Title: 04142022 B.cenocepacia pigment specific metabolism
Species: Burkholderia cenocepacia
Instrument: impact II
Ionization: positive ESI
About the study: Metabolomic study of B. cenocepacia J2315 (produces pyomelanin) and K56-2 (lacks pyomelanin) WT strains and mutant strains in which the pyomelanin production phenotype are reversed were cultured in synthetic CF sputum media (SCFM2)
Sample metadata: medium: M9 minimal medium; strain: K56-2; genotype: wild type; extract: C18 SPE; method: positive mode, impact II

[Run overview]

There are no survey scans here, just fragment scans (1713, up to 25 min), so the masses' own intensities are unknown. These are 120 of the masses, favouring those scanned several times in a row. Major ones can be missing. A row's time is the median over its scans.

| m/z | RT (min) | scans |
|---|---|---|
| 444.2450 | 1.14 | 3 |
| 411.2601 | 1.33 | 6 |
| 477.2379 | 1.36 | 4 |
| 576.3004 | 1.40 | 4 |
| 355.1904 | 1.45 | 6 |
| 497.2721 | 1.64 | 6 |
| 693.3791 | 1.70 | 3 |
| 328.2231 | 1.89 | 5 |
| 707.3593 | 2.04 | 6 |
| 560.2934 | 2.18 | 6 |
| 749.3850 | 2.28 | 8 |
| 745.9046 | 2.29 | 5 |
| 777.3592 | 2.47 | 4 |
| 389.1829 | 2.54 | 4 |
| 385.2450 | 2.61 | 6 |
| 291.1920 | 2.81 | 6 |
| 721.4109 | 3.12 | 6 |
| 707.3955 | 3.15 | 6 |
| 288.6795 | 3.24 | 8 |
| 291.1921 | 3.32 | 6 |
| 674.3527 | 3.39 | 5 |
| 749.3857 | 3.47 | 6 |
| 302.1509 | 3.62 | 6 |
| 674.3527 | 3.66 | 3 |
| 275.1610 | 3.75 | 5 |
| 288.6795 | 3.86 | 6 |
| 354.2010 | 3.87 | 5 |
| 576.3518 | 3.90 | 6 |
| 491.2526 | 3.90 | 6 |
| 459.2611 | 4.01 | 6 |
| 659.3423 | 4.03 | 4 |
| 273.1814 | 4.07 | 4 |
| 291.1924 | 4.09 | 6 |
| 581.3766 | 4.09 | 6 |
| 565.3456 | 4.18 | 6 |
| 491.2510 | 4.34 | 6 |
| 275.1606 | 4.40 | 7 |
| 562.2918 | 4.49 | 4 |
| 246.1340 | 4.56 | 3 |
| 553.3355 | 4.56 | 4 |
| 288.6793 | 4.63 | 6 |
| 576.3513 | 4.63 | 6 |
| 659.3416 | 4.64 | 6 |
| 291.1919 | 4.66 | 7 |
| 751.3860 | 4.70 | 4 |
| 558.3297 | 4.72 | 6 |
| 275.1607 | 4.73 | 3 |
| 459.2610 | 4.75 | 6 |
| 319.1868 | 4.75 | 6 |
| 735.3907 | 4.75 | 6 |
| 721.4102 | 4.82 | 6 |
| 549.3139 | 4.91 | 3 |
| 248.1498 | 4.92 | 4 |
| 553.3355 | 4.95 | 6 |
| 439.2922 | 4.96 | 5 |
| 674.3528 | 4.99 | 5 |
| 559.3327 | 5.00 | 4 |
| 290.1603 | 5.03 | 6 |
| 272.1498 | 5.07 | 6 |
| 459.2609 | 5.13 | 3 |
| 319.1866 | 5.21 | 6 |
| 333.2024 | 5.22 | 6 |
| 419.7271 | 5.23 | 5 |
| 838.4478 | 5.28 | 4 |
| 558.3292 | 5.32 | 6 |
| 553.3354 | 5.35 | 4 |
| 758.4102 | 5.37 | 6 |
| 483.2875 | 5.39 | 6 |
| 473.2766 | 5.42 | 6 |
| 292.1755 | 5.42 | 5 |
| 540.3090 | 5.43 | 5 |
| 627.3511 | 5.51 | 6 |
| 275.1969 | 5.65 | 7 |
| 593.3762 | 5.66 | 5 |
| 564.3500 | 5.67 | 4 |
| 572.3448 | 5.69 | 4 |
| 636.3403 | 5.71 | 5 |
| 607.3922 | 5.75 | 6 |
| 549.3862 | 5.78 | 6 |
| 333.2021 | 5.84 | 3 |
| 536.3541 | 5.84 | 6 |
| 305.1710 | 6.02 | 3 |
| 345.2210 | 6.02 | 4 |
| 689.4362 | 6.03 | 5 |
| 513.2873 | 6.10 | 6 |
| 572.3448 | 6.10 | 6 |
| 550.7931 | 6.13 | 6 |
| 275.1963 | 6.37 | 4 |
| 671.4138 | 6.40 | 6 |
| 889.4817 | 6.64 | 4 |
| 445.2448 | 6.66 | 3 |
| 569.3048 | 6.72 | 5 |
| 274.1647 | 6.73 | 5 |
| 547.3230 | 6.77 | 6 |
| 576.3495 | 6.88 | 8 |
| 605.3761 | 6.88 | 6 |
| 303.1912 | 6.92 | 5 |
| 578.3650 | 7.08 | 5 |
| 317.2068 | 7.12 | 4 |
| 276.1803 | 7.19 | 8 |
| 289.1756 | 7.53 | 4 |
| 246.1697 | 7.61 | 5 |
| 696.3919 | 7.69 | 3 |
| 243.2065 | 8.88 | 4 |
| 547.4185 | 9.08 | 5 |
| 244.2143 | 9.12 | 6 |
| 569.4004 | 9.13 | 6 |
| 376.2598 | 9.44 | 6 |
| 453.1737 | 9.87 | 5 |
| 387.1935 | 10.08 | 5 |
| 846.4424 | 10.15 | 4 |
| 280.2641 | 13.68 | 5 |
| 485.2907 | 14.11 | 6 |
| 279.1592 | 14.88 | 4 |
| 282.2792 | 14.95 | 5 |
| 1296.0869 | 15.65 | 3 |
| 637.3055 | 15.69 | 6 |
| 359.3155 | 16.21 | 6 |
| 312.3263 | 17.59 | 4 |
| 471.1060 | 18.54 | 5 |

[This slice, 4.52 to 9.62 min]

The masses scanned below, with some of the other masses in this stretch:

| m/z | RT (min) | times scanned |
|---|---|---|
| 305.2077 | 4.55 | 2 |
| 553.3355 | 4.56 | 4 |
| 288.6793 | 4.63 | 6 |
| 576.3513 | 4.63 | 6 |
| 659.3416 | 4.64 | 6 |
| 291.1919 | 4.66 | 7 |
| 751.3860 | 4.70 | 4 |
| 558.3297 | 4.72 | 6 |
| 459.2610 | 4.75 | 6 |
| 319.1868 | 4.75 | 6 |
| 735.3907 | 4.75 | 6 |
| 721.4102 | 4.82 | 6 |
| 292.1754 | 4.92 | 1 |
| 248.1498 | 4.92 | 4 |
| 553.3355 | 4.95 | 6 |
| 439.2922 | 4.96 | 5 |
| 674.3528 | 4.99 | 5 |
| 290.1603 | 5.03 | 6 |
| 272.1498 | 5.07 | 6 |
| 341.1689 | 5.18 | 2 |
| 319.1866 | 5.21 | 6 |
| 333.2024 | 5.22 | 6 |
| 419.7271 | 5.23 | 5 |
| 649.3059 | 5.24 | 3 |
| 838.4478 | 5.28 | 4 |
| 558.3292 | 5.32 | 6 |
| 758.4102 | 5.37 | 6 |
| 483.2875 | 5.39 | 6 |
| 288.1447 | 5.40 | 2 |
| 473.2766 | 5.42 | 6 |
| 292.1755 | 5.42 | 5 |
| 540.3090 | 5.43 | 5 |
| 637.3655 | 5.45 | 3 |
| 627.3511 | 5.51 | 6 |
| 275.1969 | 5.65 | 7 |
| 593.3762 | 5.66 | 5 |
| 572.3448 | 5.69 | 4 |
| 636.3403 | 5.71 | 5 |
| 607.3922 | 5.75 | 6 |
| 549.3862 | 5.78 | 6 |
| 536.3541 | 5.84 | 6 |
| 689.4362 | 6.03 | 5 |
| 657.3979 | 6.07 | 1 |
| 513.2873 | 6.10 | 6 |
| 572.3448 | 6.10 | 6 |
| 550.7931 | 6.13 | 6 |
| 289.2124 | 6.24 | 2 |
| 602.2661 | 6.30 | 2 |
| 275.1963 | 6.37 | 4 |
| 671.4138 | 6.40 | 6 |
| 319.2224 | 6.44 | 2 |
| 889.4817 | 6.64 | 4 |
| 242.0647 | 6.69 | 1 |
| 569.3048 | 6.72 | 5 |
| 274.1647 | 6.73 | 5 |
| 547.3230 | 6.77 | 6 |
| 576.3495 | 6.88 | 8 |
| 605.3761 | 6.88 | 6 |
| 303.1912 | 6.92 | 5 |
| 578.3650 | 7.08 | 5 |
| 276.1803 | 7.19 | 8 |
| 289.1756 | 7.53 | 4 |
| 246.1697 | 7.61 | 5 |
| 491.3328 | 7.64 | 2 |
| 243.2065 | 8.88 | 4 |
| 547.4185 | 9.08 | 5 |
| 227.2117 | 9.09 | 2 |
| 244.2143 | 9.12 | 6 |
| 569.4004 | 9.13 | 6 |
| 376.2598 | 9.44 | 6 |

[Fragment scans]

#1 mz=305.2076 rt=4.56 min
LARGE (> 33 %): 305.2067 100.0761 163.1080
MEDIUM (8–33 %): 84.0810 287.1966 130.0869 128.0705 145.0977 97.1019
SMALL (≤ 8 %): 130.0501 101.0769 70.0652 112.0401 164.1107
Fragment formulas: 163.1080 C6H15N2O3+, 100.0761 C5H10NO+. Ion C14H29N2O5+, likely [M+H]+ of C14H28N2O5; structure open. Estimated probability 0.99. Likely class: Carboxylic acids and derivatives.

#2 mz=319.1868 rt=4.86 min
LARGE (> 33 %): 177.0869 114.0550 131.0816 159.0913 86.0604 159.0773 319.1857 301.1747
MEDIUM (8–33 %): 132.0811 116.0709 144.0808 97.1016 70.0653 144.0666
Assigned ions: 177.0869 C6H13N2O4+, 159.0913 C10H11N2+, 159.0773 C6H11N2O3+, 131.0816 C5H11N2O2+, 114.0550 C5H8NO2+, 86.0604 C4H8NO+. Ion C14H27N2O6+, likely [M+H]+ of C14H26N2O6; structure open. Estimated probability 0.92. Likely class: Carboxylic acids and derivatives.

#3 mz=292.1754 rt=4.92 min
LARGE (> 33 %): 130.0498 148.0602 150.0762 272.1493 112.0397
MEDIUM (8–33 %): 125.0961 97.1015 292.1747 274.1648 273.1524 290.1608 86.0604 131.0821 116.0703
Neutral losses: H2O to 274.1648. Fragments: 150.0762 C5H12NO4+, 148.0602 C5H10NO4+, 130.0498 C5H8NO3+, 112.0397 C5H6NO2+. Ion C13H26NO6+, likely [M+H]+ of C13H25NO6; structure open. Estimated probability 0.89.

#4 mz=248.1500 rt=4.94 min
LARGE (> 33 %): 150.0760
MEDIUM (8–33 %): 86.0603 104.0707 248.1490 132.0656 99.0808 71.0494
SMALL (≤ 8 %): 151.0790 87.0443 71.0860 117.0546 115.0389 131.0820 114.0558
Assigned ions: 150.0760 C5H12NO4+, 132.0656 C5H10NO3+, 104.0707 C4H10NO2+, 86.0603 C4H8NO+. Ion C11H22NO5+, likely [M+H]+ of C11H21NO5; structure open. Estimated probability 0.96.

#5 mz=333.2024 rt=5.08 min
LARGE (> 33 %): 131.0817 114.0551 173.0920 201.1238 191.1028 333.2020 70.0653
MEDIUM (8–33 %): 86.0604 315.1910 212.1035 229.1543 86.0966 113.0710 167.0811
Assigned product ions: 201.1238 C9H17N2O3+, 191.1028 C7H15N2O4+, 173.0920 C7H13N2O3+, 131.0817 C5H11N2O2+, 114.0551 C5H8NO2+, 70.0653 C4H8N+. Ion C15H29N2O6+, likely [M+H]+ of C15H28N2O6; structure open. Estimated probability 0.95. Likely class: Carboxylic acids and derivatives.

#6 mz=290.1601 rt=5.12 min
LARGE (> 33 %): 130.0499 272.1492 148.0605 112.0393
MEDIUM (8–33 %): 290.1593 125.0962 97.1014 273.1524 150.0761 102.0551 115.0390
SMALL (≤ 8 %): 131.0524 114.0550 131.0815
Ion C13H24NO6+, likely [M+H]+ of C13H23NO6; structure open. Estimated probability 0.93. Likely class: Carboxylic acids and derivatives.
Chance of each structure for C13H23NO6 [M+H]+: 2-(3-hydroxyoctanoylamino)pentanedioic acid, CCCCCC(O)CC(=O)NC(CCC(=O)O)C(=O)O (in silico): 15% | O=C(O)CCC(NC(=O)CCCCCCCO)C(=O)O (in silico): 3% | other: 82%

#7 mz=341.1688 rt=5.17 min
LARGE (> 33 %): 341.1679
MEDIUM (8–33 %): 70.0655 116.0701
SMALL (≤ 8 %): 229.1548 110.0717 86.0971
Ion C14H26N2NaO6+, likely [M+Na]+ of C14H26N2O6; structure open. Estimated probability 0.87. Likely class: Carboxylic acids and derivatives. Another ion of the same compound would help confirm this.

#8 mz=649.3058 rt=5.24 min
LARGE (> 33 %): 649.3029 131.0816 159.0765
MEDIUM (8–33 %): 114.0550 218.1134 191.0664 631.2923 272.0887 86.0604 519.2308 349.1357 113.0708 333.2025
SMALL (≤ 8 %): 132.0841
Assigned product ions: 159.0765 C6H11N2O3+, 131.0816 C5H11N2O2+, 114.0550 C5H8NO2+. Ion C26H45N6O13+, likely [M+H]+ of C26H44N6O13; structure open. Estimated probability 0.91.

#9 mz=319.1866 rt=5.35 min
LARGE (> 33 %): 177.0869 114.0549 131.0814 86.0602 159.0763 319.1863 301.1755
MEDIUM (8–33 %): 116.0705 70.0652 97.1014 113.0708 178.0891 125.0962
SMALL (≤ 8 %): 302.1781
Elutes with scan 7, and together they fit one molecule, C14H26N2O6, as [M+Na]+ there and [M+H]+ here. The ion is then C14H27N2O6+.

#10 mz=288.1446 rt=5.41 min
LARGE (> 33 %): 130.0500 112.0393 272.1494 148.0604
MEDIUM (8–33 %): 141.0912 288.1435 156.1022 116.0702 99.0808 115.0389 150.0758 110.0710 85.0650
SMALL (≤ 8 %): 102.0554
Fragment formulas: 148.0604 C5H10NO4+, 130.0500 C5H8NO3+, 112.0393 C5H6NO2+. Ion C13H22NO6+, likely [M+H]+ of C13H21NO6; structure open. Estimated probability 0.98. Likely class: Carboxylic acids and derivatives.
Chance of each structure for C13H21NO6 [M+H]+: CCCCCC(=O)CC(=O)NC(CCC(=O)O)C(=O)O (in silico): 17% | other: 83%

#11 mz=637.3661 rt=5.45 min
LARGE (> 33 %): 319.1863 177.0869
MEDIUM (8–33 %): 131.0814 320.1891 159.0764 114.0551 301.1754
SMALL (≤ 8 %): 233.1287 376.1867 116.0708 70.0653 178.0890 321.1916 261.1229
Assigned product ions: 319.1863 C14H27N2O6+, 177.0869 C6H13N2O4+, 159.0764 C6H11N2O3+, 131.0814 C5H11N2O2+. Best ion formula, uncertain: C28H53N4O12+. Estimated probability 0.78.

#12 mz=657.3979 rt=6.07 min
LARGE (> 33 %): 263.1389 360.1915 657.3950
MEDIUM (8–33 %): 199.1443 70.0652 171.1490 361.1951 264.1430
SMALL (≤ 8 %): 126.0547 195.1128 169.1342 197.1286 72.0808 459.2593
Peaks explained: 360.1915 C19H26N3O4+, 263.1389 C14H19N2O3+, 199.1443 C10H19N2O2+, 171.1490 C9H19N2O+, 126.0547 C6H8NO2+, 70.0652 C4H8N+. Likely CC(C)C(N)C(=O)NC(C(=O)NC(C(=O)N1CCCC1C(=O)N1CCCC1C(=O)NC(Cc1ccccc1)C(=O)O)C(C)C)C(C)C or a close isomer (C34H52N6O7, [M+H]+). Estimated probability 0.71. Likely class: Polypeptides.

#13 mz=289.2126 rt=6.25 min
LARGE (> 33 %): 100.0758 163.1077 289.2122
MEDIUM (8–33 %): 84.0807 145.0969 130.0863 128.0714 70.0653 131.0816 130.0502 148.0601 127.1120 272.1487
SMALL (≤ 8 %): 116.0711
Fragments: 163.1077 C6H15N2O3+, 100.0758 C5H10NO+. Ion C14H29N2O4+, likely [M+H]+ of C14H28N2O4; structure open. Estimated probability 0.98. Likely class: Carboxylic acids and derivatives.

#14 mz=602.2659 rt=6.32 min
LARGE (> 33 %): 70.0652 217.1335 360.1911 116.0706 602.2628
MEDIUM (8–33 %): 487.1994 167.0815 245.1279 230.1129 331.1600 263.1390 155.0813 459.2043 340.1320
Fragment formulas: 217.1335 C13H17N2O+, 167.0815 C8H11N2O2+, 116.0706 C5H10NO2+, 70.0652 C4H8N+. Ion C29H40N5O7S+, likely [M+H]+ of C29H39N5O7S; structure open. Estimated probability 0.98. Likely class: Polypeptides.
Chance of each structure for C29H39N5O7S [M+H]+: CSCCC(NC(=O)C1CCC(=O)N1)C(=O)N1CCCC1C(=O)NC(Cc1ccccc1)C(=O)N1CCCC1C(=O)O (in silico): 17% | other: 83%

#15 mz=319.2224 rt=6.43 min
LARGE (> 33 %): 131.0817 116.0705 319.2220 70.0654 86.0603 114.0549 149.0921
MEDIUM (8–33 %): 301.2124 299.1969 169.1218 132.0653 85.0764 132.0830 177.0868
Fragments: 131.0817 C5H11N2O2+, 116.0705 C5H10NO2+. Ion C15H31N2O5+, likely [M+H]+ of C15H30N2O5; structure open. Estimated probability 0.92.

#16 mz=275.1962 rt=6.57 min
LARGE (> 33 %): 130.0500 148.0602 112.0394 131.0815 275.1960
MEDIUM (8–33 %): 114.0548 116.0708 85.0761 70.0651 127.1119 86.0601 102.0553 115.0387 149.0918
Assigned product ions: 148.0602 C5H10NO4+, 130.0500 C5H8NO3+, 112.0394 C5H6NO2+. Ion C13H27N2O4+, likely [M+H]+ of C13H26N2O4; structure open. Estimated probability 0.84. Likely class: Carboxylic acids and derivatives.

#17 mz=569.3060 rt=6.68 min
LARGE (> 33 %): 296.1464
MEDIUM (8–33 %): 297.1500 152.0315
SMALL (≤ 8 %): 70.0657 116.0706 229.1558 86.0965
Best ion formula, uncertain: C26H46N2NaO10+. Another ion of the same compound would help confirm this. Estimated probability 0.81.

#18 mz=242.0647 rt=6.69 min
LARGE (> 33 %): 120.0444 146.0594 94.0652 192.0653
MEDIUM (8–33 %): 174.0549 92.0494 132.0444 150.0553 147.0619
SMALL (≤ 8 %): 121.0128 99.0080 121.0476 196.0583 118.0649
Formula candidates: C10H12NO6+, score 0.68; C14H12NOS+, score 0.21. If right, neutral C10H11NO6, [M+H]+. Under C10H12NO6+: peaks explained: 150.0553 C8H8NO2+, 146.0594 C9H8NO+, 132.0444 C8H6NO+, 120.0444 C7H6NO+, 94.0652 C6H8N+, 92.0494 C6H6N+. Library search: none.

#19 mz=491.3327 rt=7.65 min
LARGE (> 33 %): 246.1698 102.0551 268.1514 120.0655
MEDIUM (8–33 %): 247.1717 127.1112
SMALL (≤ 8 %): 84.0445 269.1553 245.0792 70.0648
Fragment formulas: 246.1698 C12H24NO4+, 102.0551 C4H8NO2+. The ion is C24H47N2O8+. Estimated probability 0.98.

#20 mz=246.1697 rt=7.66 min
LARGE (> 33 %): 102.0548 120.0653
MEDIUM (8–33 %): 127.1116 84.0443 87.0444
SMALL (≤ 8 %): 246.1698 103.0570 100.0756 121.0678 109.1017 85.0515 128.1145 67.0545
Fragments: 127.1116 C8H15O+, 120.0653 C4H10NO3+, 102.0548 C4H8NO2+, 100.0756 C5H10NO+, 87.0444 C4H7O2+, 84.0443 C4H6NO+. The ion is C12H24NO4+. Estimated probability 1.00.

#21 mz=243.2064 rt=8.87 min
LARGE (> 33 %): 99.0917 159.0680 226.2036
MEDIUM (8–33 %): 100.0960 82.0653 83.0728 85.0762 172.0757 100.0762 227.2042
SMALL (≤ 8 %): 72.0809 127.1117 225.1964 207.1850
The ion is C13H27N2O2+. Another ion of the same compound would help confirm this. Estimated probability 0.96.

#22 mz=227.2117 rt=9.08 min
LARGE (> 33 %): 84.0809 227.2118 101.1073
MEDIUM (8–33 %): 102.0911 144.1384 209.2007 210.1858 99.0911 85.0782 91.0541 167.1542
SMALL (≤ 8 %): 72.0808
Fragment formulas: 101.1073 C5H13N2+, 84.0809 C5H10N+. Ion C13H27N2O+, likely [M+H]+ of C13H26N2O; structure open. Estimated probability 0.96.
Chance of each structure for C13H26N2O [M+H]+: N-(pyrrolidin-2-ylmethyl)octanamide, CCCCCCCC(=O)NCC1CCCN1: 13% | other: 87%

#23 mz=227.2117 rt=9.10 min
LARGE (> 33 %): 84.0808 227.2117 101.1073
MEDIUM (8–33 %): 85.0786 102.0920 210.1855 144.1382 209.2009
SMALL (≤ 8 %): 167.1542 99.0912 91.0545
Assigned ions: 210.1855 C13H24NO+, 209.2009 C13H25N2+, 144.1382 C8H18NO+, 102.0920 C5H12NO+, 101.1073 C5H13N2+, 84.0808 C5H10N+. Ion C13H27N2O+, likely [M+H]+ of C13H26N2O; structure open. Estimated probability 0.98.
Chance of each structure for C13H26N2O [M+H]+: N-(pyrrolidin-2-ylmethyl)octanamide, CCCCCCCC(=O)NCC1CCCN1: 13% | other: 87%

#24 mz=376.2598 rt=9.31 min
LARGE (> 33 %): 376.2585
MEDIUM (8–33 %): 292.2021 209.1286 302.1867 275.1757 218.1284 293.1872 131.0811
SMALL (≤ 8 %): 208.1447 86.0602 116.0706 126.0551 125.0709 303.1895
Assigned product ions: 302.1867 C17H24N3O2+, 292.2021 C16H26N3O2+, 275.1757 C16H23N2O2+, 209.1286 C11H17N2O2+. [M+H]+ of C21H33N3O3; best candidate, uncertain: CC(C)(C)C(=O)Nc1cc(NC(=O)C(C)(C)C)cc(NC(=O)C(C)(C)C)c1. Estimated probability 0.69. Likely class: Benzene and substituted derivatives.
Chance of each structure for C21H33N3O3 [M+H]+: CC(C)(C)C(=O)Nc1cc(NC(=O)C(C)(C)C)cc(NC(=O)C(C)(C)C)c1: 69% | other: 31%

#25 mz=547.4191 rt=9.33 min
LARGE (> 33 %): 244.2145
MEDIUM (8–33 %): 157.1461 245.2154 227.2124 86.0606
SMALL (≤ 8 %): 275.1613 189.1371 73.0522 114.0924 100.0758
Fragment formulas: 244.2145 C11H26N5O+, 227.2124 C13H27N2O+, 114.0924 C6H12NO+, 100.0758 C5H10NO+, 86.0606 C4H8NO+. Best ion formula, uncertain: C26H55N6O6+. Estimated probability 0.77.

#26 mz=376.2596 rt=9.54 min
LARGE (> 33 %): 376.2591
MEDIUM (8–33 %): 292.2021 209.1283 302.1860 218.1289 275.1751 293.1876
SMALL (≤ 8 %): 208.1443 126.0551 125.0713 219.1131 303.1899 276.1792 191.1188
[M+H]+ of C21H33N3O3, probably CC(C)(C)C(=O)Nc1cc(NC(=O)C(C)(C)C)cc(NC(=O)C(C)(C)C)c1. Estimated probability 0.71. Likely class: Benzene and substituted derivatives.
Chance of each structure for C21H33N3O3 [M+H]+: CC(C)(C)C(=O)Nc1cc(NC(=O)C(C)(C)C)cc(NC(=O)C(C)(C)C)c1: 71% | other: 29%

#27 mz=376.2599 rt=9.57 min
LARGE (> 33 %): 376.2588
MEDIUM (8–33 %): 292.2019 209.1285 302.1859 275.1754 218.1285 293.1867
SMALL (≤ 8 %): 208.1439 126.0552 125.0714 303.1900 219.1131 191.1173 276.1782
[M+H]+ of C21H33N3O3, probably CC(C)(C)C(=O)Nc1cc(NC(=O)C(C)(C)C)cc(NC(=O)C(C)(C)C)c1. Estimated probability 0.71. Likely class: Benzene and substituted derivatives.
Chance of each structure for C21H33N3O3 [M+H]+: CC(C)(C)C(=O)Nc1cc(NC(=O)C(C)(C)C)cc(NC(=O)C(C)(C)C)c1: 71% | other: 29%

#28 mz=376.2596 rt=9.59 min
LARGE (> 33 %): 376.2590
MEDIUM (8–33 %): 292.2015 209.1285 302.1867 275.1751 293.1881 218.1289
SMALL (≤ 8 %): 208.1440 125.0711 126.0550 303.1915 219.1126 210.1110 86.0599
Assigned ions: 302.1867 C17H24N3O2+, 292.2015 C16H26N3O2+, 275.1751 C16H23N2O2+, 209.1285 C11H17N2O2+. [M+H]+ of C21H33N3O3, probably CC(C)(C)C(=O)Nc1cc(NC(=O)C(C)(C)C)cc(NC(=O)C(C)(C)C)c1. Estimated probability 0.71. Likely class: Benzene and substituted derivatives.
Chance of each structure for C21H33N3O3 [M+H]+: CC(C)(C)C(=O)Nc1cc(NC(=O)C(C)(C)C)cc(NC(=O)C(C)(C)C)c1: 71% | other: 29%

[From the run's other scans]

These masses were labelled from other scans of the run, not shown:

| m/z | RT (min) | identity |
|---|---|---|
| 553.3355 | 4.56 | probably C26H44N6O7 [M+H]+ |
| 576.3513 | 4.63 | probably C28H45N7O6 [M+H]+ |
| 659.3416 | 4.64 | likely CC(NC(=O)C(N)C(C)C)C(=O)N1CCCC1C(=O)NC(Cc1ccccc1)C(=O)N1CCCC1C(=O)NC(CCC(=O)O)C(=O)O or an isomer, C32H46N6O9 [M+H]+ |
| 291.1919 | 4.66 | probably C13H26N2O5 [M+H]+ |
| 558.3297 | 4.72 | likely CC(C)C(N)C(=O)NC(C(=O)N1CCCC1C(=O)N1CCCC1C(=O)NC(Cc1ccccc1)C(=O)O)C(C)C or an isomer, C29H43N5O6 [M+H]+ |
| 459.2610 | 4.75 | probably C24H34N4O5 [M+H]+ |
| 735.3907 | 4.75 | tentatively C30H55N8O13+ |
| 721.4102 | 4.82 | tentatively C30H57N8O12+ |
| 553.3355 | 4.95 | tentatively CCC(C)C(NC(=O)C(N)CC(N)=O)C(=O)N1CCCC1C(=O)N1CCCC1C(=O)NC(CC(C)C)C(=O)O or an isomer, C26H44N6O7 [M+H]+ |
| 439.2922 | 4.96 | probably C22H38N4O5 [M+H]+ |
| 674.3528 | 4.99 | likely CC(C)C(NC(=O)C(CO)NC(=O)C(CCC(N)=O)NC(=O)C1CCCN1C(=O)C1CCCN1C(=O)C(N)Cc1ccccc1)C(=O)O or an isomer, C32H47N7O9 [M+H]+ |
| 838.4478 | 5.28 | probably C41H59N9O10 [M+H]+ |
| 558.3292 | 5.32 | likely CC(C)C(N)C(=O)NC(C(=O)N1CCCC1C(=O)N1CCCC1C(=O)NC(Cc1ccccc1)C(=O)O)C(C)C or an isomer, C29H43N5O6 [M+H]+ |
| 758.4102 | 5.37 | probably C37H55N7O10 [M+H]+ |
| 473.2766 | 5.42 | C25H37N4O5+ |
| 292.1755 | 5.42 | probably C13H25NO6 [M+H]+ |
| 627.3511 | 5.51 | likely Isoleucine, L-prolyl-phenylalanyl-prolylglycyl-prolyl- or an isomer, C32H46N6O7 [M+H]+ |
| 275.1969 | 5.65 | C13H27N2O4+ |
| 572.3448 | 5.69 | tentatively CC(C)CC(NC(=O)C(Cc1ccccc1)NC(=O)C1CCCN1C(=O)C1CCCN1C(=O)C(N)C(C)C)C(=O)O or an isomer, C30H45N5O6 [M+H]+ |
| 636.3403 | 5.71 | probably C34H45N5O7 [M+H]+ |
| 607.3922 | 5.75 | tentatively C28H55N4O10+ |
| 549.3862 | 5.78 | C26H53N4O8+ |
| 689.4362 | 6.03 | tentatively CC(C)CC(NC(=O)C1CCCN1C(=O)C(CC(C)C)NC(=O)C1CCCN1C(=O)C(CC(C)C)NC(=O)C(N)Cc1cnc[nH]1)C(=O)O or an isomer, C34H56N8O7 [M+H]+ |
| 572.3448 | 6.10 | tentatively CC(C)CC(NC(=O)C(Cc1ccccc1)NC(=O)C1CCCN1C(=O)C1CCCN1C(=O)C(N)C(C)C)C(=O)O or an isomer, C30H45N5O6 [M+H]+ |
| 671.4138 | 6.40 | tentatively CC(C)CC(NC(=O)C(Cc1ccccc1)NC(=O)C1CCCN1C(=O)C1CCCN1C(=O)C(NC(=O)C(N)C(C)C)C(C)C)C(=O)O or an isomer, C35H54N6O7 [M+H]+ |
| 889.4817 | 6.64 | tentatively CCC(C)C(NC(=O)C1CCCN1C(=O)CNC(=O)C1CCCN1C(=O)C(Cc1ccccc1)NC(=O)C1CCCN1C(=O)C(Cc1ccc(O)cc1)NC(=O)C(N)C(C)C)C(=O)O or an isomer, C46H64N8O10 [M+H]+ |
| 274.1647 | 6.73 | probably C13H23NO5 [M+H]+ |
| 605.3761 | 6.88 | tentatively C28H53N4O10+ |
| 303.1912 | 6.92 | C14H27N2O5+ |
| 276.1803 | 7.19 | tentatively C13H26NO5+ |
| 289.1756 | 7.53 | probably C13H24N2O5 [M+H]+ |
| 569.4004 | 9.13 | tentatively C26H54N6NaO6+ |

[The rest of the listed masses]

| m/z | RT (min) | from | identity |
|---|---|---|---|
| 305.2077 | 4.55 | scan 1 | probably C14H28N2O5 [M+H]+ |
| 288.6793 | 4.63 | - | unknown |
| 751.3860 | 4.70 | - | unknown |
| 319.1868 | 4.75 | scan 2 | probably C14H26N2O6 [M+H]+ |
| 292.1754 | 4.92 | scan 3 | probably C13H25NO6 [M+H]+ |
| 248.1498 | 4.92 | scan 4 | probably C11H21NO5 [M+H]+ |
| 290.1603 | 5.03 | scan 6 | probably C13H23NO6 [M+H]+ |
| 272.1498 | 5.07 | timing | probably [M+H-H2O]+ of the molecule that gives 290.1603 (C13H23NO6) |
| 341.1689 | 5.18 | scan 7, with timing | probably [M+Na]+ of the molecule that gives 319.1866 (C14H26N2O6) |
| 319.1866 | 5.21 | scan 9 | probably C14H26N2O6 [M+H]+ |
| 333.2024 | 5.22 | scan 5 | probably C15H28N2O6 [M+H]+ |
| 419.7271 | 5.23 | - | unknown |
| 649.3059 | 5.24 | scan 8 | probably C26H44N6O13 [M+H]+ |
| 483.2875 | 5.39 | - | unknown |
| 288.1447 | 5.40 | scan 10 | probably C13H21NO6 [M+H]+ |
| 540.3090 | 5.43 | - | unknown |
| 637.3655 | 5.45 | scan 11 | tentatively C28H53N4O12+ |
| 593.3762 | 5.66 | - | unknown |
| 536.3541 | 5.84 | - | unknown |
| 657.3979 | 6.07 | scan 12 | likely CC(C)C(N)C(=O)NC(C(=O)NC(C(=O)N1CCCC1C(=O)N1CCCC1C(=O)NC(Cc1ccccc1)C(=O)O)C(C)C)C(C)C or an isomer, C34H52N6O7 [M+H]+ |
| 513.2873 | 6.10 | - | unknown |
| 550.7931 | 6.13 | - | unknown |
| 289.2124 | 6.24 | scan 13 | probably C14H28N2O4 [M+H]+ |
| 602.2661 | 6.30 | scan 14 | probably C29H39N5O7S [M+H]+ |
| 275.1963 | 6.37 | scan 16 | probably C13H26N2O4 [M+H]+ |
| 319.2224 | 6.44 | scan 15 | probably C15H30N2O5 [M+H]+ |
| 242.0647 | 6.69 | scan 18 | unknown |
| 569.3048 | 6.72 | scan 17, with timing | probably [2M+Na]+ of the molecule that gives 274.1647 (C13H23NO5) |
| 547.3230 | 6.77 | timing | probably [2M+H]+ of the molecule that gives 274.1647 (C13H23NO5) |
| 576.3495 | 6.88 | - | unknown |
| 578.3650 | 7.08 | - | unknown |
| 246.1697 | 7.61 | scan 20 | C12H24NO4+ |
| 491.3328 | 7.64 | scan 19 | C24H47N2O8+ |
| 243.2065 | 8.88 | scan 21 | probably C13H27N2O2+ |
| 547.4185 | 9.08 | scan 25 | tentatively C26H55N6O6+ |
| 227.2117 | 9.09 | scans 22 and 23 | probably C13H26N2O [M+H]+ |
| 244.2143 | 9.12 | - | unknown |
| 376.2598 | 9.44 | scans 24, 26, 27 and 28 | likely CC(C)(C)C(=O)Nc1cc(NC(=O)C(C)(C)C)cc(NC(=O)C(C)(C)C)c1, C21H33N3O3 [M+H]+, usually a lab contaminant |

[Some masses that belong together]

- At 5.03 min, 2 masses probably come from one molecule, C13H23NO6: 290.1603 [M+H]+ and 272.1498 [M+H-H2O]+.
- At 5.21 min, 2 masses probably come from one molecule, C14H26N2O6: 319.1866 [M+H]+ and 341.1689 [M+Na]+.
- At 6.73 min, 3 masses probably come from one molecule, C13H23NO5: 274.1647 [M+H]+, 547.3230 [2M+H]+ and 569.3048 [2M+Na]+.